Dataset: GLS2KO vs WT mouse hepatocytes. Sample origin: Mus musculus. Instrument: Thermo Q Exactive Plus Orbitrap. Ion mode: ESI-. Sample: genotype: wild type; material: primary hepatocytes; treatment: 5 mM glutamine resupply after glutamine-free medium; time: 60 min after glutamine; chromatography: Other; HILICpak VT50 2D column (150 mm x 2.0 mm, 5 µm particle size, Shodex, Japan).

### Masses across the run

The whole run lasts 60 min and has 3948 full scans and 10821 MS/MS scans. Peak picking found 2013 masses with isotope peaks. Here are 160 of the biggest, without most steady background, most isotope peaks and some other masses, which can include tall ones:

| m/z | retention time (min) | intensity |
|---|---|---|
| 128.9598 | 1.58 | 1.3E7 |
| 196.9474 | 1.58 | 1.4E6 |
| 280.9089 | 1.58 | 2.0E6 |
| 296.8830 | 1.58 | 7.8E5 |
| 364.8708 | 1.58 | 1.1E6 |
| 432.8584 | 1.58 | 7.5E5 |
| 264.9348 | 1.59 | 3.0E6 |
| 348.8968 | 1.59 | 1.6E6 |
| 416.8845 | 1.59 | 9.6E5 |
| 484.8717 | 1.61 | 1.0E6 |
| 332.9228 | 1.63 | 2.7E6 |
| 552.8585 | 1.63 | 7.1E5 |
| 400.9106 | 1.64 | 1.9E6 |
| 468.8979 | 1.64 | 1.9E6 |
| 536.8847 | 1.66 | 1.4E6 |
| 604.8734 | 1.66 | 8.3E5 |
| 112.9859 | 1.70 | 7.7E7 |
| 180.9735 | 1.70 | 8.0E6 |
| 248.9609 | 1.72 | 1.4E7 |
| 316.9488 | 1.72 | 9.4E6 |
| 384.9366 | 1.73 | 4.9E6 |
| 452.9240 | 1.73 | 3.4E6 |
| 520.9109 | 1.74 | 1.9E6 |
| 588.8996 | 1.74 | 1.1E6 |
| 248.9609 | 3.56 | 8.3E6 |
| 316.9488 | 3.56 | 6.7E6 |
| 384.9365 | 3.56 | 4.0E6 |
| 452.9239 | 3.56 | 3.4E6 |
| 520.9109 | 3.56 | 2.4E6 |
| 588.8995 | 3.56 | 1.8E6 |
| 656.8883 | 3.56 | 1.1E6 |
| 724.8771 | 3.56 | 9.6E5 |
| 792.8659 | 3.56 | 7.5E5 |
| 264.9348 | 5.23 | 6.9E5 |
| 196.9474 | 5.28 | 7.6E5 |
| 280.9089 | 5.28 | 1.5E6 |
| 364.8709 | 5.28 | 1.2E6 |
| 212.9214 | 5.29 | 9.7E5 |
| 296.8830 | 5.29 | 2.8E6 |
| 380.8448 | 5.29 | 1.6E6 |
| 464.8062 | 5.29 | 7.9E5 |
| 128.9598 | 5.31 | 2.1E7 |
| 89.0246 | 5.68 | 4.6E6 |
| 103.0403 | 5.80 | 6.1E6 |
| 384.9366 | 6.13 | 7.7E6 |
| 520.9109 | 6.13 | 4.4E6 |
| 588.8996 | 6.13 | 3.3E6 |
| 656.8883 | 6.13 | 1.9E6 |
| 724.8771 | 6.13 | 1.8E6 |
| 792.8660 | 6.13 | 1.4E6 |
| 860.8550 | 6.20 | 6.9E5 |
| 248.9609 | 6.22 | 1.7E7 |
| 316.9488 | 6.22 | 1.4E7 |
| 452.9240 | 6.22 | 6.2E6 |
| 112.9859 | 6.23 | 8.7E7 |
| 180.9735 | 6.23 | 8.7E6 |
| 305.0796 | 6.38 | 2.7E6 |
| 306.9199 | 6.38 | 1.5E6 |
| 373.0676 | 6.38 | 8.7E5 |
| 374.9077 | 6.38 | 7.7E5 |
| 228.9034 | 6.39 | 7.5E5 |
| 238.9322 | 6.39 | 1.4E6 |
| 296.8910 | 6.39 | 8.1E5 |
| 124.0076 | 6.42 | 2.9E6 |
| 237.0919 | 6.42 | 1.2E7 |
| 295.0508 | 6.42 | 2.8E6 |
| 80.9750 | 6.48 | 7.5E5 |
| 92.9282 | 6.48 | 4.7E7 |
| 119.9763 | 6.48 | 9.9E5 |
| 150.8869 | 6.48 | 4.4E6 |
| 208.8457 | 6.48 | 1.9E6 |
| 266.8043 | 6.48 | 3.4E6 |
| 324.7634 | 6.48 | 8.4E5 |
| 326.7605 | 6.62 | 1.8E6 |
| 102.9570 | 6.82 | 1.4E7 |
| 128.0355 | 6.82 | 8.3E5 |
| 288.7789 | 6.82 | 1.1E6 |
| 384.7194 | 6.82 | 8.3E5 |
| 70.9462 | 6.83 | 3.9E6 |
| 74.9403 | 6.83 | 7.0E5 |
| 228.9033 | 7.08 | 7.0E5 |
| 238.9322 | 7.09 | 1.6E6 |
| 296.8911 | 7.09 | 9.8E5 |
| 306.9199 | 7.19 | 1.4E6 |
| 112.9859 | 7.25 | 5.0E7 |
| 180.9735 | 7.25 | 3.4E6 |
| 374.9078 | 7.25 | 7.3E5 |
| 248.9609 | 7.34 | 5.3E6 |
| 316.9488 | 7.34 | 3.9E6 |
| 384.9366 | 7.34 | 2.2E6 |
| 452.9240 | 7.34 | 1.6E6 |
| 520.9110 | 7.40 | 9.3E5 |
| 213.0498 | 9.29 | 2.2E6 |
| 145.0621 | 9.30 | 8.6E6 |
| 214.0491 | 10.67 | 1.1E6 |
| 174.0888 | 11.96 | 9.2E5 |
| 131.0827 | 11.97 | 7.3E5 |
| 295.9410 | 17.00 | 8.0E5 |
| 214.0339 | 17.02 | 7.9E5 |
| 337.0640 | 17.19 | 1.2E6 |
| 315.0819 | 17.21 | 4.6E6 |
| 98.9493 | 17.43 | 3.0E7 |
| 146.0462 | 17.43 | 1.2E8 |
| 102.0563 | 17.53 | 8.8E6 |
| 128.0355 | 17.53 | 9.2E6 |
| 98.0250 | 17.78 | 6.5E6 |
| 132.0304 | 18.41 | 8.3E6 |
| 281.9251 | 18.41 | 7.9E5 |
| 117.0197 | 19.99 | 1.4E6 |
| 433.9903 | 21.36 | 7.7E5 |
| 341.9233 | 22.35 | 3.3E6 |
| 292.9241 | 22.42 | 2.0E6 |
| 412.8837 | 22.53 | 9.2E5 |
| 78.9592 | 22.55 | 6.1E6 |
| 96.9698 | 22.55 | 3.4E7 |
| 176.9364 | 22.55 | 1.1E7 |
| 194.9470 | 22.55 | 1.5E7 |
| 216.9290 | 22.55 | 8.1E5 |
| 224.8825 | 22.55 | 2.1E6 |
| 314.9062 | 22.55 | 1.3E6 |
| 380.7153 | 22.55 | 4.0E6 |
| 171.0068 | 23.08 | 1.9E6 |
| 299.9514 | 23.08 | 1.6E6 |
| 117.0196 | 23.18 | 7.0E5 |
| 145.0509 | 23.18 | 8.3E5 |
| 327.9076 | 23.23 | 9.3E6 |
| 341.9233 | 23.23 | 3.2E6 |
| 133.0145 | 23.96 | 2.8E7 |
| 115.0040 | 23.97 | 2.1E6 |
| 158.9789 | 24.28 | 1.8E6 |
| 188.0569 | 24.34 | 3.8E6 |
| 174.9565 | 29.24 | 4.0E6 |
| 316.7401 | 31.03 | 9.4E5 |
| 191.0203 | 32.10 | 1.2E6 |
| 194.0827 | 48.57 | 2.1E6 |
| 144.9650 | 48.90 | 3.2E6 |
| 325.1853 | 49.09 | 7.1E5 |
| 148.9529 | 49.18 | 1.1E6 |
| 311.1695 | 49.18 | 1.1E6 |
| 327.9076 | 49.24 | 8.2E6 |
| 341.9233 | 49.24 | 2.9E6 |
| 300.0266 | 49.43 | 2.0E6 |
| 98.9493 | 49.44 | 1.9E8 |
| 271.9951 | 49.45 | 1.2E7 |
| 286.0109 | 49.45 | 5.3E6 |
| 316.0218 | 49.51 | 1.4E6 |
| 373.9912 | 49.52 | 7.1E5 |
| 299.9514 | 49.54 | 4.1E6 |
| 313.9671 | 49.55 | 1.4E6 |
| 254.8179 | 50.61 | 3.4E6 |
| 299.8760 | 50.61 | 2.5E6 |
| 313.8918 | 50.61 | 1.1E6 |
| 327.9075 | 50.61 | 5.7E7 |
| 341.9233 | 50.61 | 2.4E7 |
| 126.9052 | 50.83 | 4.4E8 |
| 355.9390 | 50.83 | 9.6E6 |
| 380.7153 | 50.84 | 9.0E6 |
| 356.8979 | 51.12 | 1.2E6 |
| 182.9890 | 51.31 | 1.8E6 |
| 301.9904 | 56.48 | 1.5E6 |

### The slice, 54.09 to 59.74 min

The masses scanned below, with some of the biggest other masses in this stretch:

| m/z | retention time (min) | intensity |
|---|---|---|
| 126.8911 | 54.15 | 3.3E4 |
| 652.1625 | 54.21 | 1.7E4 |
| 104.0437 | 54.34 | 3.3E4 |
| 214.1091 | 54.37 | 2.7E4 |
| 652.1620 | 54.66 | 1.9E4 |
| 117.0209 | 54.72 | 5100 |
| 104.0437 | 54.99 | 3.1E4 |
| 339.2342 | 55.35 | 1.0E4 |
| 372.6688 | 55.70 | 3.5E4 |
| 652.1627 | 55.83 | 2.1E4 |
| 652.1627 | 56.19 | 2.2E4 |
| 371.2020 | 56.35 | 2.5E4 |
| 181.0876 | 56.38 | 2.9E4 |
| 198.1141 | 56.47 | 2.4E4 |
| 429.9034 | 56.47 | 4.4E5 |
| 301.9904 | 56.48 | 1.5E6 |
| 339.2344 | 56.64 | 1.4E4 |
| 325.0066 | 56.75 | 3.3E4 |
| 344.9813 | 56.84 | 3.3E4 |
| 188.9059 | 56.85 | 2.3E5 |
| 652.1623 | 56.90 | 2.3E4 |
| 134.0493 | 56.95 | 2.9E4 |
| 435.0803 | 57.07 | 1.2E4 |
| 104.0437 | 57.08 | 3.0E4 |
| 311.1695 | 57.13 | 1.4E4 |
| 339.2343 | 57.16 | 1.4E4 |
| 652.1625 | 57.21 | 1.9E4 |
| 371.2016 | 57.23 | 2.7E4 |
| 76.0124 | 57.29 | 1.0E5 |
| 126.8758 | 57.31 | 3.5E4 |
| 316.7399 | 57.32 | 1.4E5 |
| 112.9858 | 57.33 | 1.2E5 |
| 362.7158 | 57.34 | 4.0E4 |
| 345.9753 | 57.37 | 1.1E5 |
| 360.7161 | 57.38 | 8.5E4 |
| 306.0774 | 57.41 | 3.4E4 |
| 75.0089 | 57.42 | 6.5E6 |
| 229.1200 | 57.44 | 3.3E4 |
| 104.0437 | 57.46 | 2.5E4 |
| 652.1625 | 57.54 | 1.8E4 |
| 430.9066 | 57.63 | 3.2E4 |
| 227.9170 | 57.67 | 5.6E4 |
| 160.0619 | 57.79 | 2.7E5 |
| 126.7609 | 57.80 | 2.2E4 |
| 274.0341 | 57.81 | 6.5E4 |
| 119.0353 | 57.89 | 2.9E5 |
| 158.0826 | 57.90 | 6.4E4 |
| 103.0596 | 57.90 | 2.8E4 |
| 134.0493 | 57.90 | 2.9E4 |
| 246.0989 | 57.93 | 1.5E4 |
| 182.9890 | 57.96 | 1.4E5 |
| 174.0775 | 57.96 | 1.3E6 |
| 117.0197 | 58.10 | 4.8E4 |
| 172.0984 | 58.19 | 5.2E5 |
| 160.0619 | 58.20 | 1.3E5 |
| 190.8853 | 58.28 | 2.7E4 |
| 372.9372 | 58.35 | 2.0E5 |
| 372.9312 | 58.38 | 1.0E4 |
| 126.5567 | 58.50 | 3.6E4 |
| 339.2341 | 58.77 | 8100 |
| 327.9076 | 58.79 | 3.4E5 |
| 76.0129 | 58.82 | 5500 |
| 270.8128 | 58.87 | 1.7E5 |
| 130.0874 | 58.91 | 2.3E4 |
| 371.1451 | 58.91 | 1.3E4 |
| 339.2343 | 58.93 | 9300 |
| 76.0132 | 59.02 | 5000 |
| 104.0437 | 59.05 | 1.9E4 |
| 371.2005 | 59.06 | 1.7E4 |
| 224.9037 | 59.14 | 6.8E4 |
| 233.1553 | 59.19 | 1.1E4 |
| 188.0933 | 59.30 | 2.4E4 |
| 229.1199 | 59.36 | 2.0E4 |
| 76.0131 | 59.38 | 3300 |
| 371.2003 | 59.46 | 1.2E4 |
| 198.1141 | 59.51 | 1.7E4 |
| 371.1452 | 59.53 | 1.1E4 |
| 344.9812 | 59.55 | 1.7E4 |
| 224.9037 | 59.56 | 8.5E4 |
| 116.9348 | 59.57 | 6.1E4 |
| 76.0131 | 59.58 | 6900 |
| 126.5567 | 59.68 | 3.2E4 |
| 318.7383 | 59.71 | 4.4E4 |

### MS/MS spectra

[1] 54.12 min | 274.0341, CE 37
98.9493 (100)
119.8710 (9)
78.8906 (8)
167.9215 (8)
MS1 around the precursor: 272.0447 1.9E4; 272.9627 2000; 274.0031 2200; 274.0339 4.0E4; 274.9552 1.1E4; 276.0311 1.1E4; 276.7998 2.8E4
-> Reads as inorganic or metal-containing ion.

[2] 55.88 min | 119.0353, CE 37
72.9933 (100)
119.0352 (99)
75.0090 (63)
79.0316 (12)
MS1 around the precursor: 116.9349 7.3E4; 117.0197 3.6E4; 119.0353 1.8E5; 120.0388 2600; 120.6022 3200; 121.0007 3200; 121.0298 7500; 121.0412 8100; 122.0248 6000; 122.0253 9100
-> Ion formula C4H7O4-; adduct and structure open.
Assigned peaks: 72.9933 C2HO3-; 75.0090 C2H3O3-; 119.0352 C4H7O4- precursor

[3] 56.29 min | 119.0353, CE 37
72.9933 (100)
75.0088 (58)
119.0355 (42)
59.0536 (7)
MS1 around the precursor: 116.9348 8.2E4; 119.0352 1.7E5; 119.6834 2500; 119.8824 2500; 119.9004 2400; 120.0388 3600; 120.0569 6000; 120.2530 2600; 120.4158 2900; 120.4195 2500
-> Ion formula C4H7O4-; adduct and structure open.
Assigned peaks: 72.9933 C2HO3-; 75.0088 C2H3O3-; 119.0355 C4H7O4- precursor

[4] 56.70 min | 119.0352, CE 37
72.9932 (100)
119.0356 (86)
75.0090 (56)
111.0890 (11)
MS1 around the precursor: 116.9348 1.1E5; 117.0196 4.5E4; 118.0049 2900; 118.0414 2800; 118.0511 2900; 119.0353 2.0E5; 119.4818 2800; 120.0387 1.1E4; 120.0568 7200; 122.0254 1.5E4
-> Ion formula C4H7O4-; adduct and structure open.
Assigned peaks: 72.9932 C2HO3-; 75.0090 C2H3O3-; 119.0356 C4H7O4- precursor

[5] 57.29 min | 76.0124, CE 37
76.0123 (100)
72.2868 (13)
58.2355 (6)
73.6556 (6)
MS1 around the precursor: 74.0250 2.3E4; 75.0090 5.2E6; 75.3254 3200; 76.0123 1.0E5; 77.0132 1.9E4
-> Ion formula probably C2H3O3-. What was isolated is the M+1 isotope of that ion.

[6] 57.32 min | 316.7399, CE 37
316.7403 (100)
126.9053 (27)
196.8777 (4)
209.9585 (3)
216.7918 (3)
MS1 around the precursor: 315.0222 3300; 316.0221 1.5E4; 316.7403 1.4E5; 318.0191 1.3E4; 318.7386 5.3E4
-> Reads as inorganic or metal-containing ion.

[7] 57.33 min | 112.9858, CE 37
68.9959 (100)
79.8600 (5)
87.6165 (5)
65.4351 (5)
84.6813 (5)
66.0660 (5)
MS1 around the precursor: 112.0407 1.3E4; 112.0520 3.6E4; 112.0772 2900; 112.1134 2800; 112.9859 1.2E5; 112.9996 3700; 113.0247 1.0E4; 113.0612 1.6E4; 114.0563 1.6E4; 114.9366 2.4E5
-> Likely Trifluoroacetic acid, O=C(O)C(F)(F)F (C2HF3O2, [M-H]-). A better scan would help confirm this.
Assigned peaks: 68.9959 CF3-
Chance of each structure for C2HF3O2 [M-H]-: 74% Trifluoroacetic acid, O=C(O)C(F)(F)F; 26% something else

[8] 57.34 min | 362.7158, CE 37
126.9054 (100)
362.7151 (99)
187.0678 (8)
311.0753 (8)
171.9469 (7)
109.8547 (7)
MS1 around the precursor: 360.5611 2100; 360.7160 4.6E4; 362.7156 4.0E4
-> Reads as inorganic or metal-containing ion.

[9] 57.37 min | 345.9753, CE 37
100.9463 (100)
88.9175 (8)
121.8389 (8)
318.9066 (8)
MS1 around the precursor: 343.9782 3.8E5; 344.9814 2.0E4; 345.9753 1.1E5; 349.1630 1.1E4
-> Reads as inorganic or metal-containing ion.

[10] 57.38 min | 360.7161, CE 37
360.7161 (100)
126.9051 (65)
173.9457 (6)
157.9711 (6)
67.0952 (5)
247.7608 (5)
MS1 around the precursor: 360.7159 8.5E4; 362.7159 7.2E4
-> Reads as inorganic or metal-containing ion.

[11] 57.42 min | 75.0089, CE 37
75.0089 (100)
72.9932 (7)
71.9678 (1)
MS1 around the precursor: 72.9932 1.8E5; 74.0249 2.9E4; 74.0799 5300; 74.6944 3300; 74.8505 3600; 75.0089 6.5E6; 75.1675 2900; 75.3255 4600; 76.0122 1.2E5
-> Ion formula probably C2H3O3-. Possibly formed in the source.

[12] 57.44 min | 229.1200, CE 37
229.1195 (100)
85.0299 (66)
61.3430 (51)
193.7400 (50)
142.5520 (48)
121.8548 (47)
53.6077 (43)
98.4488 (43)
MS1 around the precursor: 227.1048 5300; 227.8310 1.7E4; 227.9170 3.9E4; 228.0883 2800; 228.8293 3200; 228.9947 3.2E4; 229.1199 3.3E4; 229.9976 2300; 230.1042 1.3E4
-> Ion formula probably C10H17N2O4-. A better scan would help confirm this. Some main peaks are unassigned, so the spectrum may be mixed. The spectrum may be mixed.

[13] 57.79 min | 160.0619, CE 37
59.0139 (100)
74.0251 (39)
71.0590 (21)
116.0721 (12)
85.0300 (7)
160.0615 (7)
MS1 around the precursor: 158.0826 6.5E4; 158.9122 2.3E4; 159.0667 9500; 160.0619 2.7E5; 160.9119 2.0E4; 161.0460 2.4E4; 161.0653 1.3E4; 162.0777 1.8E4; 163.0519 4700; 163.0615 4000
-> Ion C6H10NO4-, likely [M-H]- of C6H11NO4; structure open.
Assigned peaks: 59.0139 C2H3O2-; 74.0251 C2H4NO2-; 85.0300 C4H5O2-; 116.0721 C5H10NO2-; 160.0615 C6H10NO4- precursor
Chance of each structure for C6H11NO4 [M-H]-: 26% 4-[acetyl(hydroxy)amino]butanoic acid, CC(=O)N(O)CCCC(=O)O; 74% something else

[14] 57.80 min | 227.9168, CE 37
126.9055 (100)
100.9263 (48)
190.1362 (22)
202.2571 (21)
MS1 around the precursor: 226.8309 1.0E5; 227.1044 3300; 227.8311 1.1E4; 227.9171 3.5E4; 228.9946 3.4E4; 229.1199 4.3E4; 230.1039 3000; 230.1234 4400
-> Reads as inorganic or metal-containing ion.

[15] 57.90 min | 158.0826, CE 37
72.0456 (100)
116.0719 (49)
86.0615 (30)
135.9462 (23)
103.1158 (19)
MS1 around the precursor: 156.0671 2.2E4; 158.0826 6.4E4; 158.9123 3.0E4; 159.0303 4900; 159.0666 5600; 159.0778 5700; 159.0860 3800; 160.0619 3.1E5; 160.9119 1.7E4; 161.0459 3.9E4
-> Ion formula C7H12NO3-; adduct and structure open.
Assigned peaks: 72.0456 C3H6NO-; 86.0615 C4H8NO-; 116.0719 C5H10NO2-

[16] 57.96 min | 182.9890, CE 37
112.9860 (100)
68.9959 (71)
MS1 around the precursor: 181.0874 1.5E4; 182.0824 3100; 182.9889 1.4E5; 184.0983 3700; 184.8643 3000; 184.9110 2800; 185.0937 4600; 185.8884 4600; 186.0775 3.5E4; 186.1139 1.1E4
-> Ion formula C3HF6O2-; adduct and structure open.
Assigned peaks: 68.9959 CF3-; 112.9860 C2F3O2-

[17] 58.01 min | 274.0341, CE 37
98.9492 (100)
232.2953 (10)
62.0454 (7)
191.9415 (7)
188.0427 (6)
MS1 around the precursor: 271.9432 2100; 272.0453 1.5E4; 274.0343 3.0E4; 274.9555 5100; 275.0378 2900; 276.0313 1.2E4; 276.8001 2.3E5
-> Reads as inorganic or metal-containing ion.

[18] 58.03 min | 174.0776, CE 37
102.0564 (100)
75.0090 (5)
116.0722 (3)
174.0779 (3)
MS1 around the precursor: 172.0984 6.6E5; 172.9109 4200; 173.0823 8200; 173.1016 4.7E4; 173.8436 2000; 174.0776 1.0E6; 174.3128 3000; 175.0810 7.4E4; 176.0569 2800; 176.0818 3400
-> Ion C7H12NO4-, likely [M-H]- of C7H13NO4; structure open. Likely class: Carboxylic acids and derivatives.
Assigned peaks: 75.0090 C2H3O3-; 102.0564 C4H8NO2-; 174.0779 C7H12NO4- precursor

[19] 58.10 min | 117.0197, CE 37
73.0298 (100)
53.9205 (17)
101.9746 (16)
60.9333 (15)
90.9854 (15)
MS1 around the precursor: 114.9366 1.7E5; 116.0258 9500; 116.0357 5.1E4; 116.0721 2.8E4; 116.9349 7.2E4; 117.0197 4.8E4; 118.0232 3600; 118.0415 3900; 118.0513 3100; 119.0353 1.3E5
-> Ion C4H5O4-, likely [M-H]- of C4H6O4; structure open.
Assigned peaks: 73.0298 C3H5O2-
Chance of each structure for C4H6O4 [M-H]-: 36% Succinic acid, O=C(O)CCC(=O)O; 7% Methylmalonic acid, CC(C(=O)O)C(=O)O; 57% something else

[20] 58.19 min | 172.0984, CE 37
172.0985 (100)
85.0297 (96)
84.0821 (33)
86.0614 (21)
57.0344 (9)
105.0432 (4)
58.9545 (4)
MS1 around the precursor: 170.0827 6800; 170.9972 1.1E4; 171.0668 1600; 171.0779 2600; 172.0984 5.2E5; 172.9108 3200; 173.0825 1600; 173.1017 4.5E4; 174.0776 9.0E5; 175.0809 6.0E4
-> Ion formula C8H14NO3-; adduct and structure open.
Assigned peaks: 57.0344 C3H5O-; 84.0821 C5H10N-; 85.0297 C4H5O2-; 86.0614 C4H8NO-; 172.0985 C8H14NO3- precursor

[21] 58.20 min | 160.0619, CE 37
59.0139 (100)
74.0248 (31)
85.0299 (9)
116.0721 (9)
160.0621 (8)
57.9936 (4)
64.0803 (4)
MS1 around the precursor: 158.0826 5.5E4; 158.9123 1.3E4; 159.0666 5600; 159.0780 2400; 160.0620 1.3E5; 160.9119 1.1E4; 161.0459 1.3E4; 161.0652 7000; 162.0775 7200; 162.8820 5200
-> Ion C6H10NO4-, likely [M-H]- of C6H11NO4; structure open.
Assigned peaks: 57.9936 CNO2-; 59.0139 C2H3O2-; 74.0248 C2H4NO2-; 85.0299 C4H5O2-; 116.0721 C5H10NO2-; 160.0621 C6H10NO4- precursor
Chance of each structure for C6H11NO4 [M-H]-: 26% 4-[acetyl(hydroxy)amino]butanoic acid, CC(=O)N(O)CCCC(=O)O; 74% something else

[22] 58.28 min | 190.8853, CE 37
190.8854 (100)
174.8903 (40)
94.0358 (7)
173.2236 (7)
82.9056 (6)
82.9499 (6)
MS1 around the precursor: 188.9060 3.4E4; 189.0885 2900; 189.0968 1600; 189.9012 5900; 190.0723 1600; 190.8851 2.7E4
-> Reads as inorganic or metal-containing ion.

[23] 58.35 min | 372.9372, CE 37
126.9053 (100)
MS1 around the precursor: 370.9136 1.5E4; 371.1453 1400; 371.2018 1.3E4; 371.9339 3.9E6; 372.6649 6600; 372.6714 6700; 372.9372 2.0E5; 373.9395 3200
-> Reads as inorganic or metal-containing ion.

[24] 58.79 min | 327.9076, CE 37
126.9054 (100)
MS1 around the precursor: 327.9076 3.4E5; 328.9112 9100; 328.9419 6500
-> Reads as inorganic or metal-containing ion.

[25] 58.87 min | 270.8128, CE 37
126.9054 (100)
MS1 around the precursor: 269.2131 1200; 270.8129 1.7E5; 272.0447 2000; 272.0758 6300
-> Reads as inorganic or metal-containing ion.

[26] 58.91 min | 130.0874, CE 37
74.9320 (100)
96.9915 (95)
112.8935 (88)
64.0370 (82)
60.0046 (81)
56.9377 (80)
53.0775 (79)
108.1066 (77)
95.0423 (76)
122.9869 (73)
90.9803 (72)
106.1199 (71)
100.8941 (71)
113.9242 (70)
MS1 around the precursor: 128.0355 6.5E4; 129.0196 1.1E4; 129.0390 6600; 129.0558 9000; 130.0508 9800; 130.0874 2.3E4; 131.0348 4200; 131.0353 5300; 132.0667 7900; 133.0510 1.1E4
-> Ion formula C6H12NO2-; adduct and structure open. Some main peaks are unassigned, so the spectrum may be mixed.

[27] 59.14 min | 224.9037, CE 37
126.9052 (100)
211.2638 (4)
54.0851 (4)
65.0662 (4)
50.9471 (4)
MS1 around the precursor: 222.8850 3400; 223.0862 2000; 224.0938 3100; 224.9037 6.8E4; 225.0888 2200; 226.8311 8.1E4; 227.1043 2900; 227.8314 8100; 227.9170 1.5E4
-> Reads as inorganic or metal-containing ion.

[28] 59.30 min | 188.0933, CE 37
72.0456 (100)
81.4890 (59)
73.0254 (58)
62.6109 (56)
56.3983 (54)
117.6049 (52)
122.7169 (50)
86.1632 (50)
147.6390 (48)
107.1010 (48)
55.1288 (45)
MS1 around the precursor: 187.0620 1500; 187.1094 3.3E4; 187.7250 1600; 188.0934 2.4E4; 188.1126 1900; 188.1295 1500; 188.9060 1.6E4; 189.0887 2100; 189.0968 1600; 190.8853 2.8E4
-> Ion formula C8H14NO4-; adduct and structure open. Some main peaks are unassigned, so the spectrum may be mixed.

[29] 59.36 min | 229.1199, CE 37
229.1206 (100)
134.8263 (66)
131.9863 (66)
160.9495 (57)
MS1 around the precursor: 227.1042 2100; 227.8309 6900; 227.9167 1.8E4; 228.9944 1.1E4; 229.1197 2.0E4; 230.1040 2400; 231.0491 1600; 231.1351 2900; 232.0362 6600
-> Ion formula probably C10H17N2O4-. A better scan would help confirm this. Some main peaks are unassigned, so the spectrum may be mixed.

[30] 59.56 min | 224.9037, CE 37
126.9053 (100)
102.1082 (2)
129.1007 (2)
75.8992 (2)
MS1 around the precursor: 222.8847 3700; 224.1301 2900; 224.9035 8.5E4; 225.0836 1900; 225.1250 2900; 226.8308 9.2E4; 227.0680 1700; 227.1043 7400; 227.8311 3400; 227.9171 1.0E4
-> Reads as inorganic or metal-containing ion.

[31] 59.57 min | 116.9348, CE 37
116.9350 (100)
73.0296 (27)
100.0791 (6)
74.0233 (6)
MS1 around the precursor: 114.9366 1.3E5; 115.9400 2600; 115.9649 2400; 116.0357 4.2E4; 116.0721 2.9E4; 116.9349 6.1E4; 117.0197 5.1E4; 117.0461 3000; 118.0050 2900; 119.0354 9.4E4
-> Ion formula probably C3H2Br-.

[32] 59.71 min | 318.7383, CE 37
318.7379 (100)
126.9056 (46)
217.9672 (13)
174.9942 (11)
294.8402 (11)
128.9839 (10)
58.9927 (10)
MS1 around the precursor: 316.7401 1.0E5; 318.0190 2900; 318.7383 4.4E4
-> Reads as inorganic or metal-containing ion.

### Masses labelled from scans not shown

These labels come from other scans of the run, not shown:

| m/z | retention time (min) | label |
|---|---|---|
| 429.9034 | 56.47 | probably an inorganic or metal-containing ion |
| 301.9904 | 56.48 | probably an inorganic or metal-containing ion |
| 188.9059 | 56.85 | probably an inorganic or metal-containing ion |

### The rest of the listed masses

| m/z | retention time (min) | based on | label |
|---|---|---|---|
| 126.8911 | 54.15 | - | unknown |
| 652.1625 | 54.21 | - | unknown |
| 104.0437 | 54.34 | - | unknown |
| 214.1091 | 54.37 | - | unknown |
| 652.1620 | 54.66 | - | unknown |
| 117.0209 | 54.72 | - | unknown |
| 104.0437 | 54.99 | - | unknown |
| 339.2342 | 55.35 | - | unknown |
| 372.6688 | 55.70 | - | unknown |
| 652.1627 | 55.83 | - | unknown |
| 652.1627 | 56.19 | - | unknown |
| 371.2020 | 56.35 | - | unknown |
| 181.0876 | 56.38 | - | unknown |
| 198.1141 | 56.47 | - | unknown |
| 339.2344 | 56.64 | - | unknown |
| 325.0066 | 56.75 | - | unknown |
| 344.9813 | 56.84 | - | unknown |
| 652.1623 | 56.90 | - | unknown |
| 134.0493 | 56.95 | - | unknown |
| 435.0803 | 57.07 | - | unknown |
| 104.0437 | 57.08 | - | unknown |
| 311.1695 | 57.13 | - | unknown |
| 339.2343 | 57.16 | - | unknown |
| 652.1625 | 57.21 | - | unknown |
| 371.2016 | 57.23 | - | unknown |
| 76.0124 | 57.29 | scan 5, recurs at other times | perhaps an isotope peak of C2H3O3- (perhaps background, or a peak's tail) |
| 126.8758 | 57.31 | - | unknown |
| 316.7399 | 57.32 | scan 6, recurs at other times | probably an inorganic or metal-containing ion (perhaps background, or a peak's tail) |
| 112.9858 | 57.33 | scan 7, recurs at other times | likely Trifluoroacetic acid, C2HF3O2 [M-H]-, usually a lab contaminant (perhaps background, or a peak's tail) |
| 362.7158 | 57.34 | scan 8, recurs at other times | probably an inorganic or metal-containing ion (perhaps background, or a peak's tail) |
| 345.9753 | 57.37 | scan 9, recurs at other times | probably an inorganic or metal-containing ion (perhaps background, or a peak's tail) |
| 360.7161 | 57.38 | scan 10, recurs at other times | probably an inorganic or metal-containing ion (perhaps background, or a peak's tail) |
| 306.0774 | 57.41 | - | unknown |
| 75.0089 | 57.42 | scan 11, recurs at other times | tentatively C2H3O3- (perhaps background, or a peak's tail) |
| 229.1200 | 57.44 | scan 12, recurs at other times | tentatively C10H17N2O4- (the spectrum may be mixed) (perhaps background, or a peak's tail) |
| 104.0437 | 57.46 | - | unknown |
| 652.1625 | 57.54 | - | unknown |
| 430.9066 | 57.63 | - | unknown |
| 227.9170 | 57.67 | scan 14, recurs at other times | probably an inorganic or metal-containing ion (perhaps background, or a peak's tail) |
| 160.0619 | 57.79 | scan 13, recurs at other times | probably C6H11NO4 [M-H]- (perhaps background, or a peak's tail) |
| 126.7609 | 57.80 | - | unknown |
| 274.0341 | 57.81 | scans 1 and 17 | probably an inorganic or metal-containing ion |
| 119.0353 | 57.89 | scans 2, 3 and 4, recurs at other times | C4H7O4- (perhaps background, or a peak's tail) |
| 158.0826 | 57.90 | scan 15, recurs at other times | C7H12NO3- (perhaps background, or a peak's tail) |
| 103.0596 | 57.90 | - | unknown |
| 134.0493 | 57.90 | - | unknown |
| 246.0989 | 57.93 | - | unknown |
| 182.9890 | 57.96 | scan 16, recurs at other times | C3HF6O2- (perhaps background, or a peak's tail) |
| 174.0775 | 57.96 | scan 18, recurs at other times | probably C7H13NO4 [M-H]- (perhaps background, or a peak's tail) |
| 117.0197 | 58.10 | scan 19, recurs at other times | probably C4H6O4 [M-H]- (perhaps background, or a peak's tail) |
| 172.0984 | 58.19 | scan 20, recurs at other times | C8H14NO3- (perhaps background, or a peak's tail) |
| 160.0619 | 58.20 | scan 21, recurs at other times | probably C6H11NO4 [M-H]- (perhaps background, or a peak's tail) |
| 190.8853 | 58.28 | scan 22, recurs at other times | probably an inorganic or metal-containing ion (perhaps background, or a peak's tail) |
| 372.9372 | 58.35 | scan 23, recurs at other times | probably an inorganic or metal-containing ion (perhaps background, or a peak's tail) |
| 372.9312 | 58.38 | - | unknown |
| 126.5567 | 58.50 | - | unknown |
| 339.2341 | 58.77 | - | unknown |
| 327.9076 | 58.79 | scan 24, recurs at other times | probably an inorganic or metal-containing ion (perhaps background, or a peak's tail) |
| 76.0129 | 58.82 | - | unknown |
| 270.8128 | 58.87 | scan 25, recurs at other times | probably an inorganic or metal-containing ion (perhaps background, or a peak's tail) |
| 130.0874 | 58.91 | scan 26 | probably C6H12NO2- (the spectrum may be mixed) |
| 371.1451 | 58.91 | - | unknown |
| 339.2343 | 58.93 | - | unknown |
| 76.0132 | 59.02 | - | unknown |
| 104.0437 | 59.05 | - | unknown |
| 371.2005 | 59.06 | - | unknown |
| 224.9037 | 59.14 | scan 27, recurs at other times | probably an inorganic or metal-containing ion (perhaps background, or a peak's tail) |
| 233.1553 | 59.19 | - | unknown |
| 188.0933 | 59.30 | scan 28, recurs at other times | probably C8H14NO4- (the spectrum may be mixed) (perhaps background, or a peak's tail) |
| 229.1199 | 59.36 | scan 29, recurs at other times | tentatively C10H17N2O4- (the spectrum may be mixed) (perhaps background, or a peak's tail) |
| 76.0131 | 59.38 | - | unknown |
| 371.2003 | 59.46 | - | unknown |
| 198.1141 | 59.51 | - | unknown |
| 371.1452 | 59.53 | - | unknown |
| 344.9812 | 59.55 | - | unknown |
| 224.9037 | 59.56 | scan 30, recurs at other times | probably an inorganic or metal-containing ion (perhaps background, or a peak's tail) |
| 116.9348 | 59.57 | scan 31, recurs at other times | tentatively C3H2Br- (perhaps background, or a peak's tail) |
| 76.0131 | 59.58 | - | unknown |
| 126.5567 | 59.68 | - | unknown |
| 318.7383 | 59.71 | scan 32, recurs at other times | probably an inorganic or metal-containing ion (perhaps background, or a peak's tail) |